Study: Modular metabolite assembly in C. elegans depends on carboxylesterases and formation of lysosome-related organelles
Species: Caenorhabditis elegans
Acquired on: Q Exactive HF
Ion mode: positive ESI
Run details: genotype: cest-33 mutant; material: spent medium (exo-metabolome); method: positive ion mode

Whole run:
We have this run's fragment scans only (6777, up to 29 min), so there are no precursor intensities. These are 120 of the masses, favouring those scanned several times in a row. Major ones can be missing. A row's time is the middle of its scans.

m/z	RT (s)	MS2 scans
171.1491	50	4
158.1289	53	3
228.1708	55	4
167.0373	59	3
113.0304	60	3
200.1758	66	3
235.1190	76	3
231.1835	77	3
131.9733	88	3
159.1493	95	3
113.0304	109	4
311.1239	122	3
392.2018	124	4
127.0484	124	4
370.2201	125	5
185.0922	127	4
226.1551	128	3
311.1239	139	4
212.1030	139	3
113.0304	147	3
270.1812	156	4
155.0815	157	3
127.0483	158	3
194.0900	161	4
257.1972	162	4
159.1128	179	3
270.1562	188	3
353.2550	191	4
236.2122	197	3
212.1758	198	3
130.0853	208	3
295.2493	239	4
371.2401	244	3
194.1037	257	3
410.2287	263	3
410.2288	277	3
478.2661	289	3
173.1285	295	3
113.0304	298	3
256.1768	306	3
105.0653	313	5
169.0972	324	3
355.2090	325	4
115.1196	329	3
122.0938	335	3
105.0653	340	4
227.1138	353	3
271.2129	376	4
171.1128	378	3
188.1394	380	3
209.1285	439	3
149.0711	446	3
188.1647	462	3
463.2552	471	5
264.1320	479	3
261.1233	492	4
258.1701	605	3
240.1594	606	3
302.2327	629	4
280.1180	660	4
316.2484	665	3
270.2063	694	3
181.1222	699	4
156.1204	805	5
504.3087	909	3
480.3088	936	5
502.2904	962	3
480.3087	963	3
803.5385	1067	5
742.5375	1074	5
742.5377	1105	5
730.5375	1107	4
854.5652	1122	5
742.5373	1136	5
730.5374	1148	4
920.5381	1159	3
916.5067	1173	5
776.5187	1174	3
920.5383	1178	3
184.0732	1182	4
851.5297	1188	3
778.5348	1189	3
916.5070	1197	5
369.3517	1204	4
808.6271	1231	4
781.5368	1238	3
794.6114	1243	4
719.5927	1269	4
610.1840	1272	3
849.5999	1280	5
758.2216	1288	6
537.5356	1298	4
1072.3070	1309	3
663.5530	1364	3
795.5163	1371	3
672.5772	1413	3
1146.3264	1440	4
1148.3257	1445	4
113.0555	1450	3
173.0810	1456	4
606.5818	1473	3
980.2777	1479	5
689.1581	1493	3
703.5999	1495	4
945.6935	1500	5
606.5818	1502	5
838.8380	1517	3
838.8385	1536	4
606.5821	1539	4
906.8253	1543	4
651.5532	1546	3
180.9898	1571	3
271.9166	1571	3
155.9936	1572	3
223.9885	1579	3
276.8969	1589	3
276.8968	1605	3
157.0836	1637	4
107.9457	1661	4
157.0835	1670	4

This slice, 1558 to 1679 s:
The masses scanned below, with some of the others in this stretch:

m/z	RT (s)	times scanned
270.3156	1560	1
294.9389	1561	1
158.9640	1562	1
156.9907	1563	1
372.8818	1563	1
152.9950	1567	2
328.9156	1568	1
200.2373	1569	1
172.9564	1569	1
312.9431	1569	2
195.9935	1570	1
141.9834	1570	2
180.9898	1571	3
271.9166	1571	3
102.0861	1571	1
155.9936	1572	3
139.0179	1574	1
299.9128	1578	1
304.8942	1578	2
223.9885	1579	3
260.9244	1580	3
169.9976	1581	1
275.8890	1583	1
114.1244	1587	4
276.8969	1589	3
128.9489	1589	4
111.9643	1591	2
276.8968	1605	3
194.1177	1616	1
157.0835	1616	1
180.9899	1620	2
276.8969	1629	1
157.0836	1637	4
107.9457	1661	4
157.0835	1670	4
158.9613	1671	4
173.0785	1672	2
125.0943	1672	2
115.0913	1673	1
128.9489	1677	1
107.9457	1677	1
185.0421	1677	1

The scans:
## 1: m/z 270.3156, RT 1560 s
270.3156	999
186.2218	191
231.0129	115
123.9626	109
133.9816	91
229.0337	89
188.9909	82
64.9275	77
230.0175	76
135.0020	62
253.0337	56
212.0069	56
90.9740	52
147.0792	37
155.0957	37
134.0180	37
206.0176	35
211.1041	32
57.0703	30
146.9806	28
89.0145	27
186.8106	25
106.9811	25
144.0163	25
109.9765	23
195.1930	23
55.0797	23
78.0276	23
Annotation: The ion is C18H40N+.

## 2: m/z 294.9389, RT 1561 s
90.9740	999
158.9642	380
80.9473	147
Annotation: Reads as salt cluster ion.

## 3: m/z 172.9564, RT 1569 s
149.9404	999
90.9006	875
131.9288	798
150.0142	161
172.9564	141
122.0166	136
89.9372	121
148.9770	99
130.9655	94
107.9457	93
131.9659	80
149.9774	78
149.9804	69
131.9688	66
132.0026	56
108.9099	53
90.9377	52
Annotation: Reads as inorganic or metal-containing ion.

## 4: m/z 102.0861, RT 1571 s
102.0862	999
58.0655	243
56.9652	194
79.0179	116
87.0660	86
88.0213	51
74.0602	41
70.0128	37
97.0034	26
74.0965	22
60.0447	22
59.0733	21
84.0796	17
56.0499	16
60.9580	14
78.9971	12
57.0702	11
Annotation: Formula: undetermined. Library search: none.

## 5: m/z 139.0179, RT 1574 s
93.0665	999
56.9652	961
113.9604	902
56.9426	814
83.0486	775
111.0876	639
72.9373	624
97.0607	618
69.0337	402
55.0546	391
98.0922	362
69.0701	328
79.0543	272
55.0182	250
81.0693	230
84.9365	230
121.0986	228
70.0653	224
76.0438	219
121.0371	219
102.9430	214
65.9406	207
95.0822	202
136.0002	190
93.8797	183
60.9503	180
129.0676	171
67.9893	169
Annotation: Formula: undetermined. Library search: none.

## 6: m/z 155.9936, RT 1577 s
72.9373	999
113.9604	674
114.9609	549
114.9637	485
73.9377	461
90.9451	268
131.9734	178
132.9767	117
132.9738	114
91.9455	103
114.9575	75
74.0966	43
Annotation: Reads as inorganic or metal-containing ion.

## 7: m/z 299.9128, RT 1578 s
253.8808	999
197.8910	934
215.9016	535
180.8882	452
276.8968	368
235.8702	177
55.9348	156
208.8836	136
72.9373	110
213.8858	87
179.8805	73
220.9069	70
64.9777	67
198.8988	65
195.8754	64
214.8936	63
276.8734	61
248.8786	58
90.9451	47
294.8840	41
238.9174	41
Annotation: Reads as inorganic or metal-containing ion.

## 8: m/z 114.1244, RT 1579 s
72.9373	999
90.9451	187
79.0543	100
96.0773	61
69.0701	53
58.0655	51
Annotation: Formula: undetermined. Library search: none.

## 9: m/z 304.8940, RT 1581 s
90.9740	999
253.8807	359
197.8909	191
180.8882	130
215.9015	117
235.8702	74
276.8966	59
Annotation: Reads as inorganic or metal-containing ion.

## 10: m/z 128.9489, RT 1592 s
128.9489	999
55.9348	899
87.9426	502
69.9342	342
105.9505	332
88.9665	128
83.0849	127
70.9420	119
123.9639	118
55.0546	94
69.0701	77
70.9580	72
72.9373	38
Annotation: Formula: undetermined. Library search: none.

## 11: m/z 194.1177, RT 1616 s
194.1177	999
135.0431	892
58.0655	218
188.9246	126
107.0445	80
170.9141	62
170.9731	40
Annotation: Tentatively (4-carboxyphenyl)methyl-trimethylazanium, C[N+](C)(C)Cc1ccc(C(=O)O)cc1 (C11H16NO2, [M]+).
Candidates for C11H16NO2 [M]+, with the chance of each:
(4-carboxyphenyl)methyl-trimethylazanium, C[N+](C)(C)Cc1ccc(C(=O)O)cc1 (56%)
(3-carboxyphenyl)methyl-trimethylazanium, C[N+](C)(C)Cc1cccc(C(=O)O)c1 (6%)
not listed (38%)
Assigned peaks:
m/z 194.1177 precursor
m/z 135.0431 C8H7O2+ (loss of C3H9N)
m/z 58.0655 C3H8N+

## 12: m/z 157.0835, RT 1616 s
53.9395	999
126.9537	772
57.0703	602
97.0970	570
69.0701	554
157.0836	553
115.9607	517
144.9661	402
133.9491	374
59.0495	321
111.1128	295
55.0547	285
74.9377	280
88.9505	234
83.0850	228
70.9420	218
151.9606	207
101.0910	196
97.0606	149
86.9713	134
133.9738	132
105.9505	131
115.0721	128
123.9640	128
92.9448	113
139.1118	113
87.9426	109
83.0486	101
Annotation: Best ion formula, uncertain: C6H14NaO3+. The call may need more than this one scan. Some main peaks are unassigned, so the spectrum may be mixed.

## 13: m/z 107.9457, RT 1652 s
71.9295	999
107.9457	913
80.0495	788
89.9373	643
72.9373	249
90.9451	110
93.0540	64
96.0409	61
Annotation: Formula: undetermined. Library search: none.

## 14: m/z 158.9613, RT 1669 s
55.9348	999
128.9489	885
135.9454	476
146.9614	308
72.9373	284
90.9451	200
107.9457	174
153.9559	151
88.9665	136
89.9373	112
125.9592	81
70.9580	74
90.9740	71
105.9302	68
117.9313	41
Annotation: Reads as salt cluster ion.

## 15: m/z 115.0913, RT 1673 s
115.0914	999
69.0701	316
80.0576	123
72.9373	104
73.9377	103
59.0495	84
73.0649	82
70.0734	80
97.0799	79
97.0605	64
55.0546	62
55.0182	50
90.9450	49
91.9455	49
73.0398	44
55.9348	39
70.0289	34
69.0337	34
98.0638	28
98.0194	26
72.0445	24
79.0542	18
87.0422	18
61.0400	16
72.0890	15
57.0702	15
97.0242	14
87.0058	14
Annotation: Neutral losses: H2O to 97.0799. Formula: undetermined. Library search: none.

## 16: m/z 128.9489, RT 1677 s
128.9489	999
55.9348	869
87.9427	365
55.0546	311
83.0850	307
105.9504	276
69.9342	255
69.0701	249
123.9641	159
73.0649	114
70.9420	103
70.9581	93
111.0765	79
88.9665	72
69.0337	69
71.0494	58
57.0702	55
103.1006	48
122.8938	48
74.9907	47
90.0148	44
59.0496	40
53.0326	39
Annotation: Formula: undetermined. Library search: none.

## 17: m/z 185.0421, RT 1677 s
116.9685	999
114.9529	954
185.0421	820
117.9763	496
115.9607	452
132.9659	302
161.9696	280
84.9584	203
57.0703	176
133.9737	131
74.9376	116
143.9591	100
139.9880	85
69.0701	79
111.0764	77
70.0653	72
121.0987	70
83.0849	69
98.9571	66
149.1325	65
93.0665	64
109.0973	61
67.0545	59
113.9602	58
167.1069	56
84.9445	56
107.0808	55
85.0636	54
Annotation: Best ion formula, uncertain: C6H10NaO5+.

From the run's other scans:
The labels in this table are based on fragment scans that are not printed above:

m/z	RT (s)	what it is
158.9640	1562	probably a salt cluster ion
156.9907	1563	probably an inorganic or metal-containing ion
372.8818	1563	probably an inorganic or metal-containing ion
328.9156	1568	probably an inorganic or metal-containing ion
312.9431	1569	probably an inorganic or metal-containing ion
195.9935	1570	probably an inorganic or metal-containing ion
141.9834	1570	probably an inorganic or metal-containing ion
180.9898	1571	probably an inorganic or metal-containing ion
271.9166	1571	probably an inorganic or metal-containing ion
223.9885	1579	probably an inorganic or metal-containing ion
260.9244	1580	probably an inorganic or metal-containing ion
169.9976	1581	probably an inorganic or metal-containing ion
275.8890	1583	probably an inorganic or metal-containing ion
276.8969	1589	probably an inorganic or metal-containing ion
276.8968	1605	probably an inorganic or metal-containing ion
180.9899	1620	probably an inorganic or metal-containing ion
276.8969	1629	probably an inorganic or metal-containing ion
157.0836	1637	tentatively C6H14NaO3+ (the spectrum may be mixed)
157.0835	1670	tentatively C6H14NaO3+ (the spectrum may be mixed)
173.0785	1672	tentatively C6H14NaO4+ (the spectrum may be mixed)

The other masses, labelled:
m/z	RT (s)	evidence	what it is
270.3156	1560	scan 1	probably C18H40N+
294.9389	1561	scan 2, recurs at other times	probably a salt cluster ion (perhaps background, or a peak's tail)
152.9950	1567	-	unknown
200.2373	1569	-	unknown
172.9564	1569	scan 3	probably an inorganic or metal-containing ion
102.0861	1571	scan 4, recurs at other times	unknown (perhaps background, or a peak's tail)
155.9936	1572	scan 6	probably an inorganic or metal-containing ion
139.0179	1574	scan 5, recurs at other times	unknown (perhaps background, or a peak's tail)
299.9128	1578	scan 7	probably an inorganic or metal-containing ion
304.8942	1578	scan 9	probably an inorganic or metal-containing ion
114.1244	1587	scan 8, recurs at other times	unknown (perhaps background, or a peak's tail)
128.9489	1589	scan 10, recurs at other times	unknown (perhaps background, or a peak's tail)
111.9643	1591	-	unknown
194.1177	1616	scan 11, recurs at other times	tentatively (4-carboxyphenyl)methyl-trimethylazanium, C11H16NO2 [M]+, usually a lab contaminant (perhaps background, or a peak's tail)
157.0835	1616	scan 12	tentatively C6H14NaO3+ (the spectrum may be mixed)
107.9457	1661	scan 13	unknown
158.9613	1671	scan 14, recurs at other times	probably a salt cluster ion (perhaps background, or a peak's tail)
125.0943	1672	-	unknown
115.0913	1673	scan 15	unknown
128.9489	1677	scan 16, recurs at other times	unknown (perhaps background, or a peak's tail)
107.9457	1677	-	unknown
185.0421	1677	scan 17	tentatively C6H10NaO5+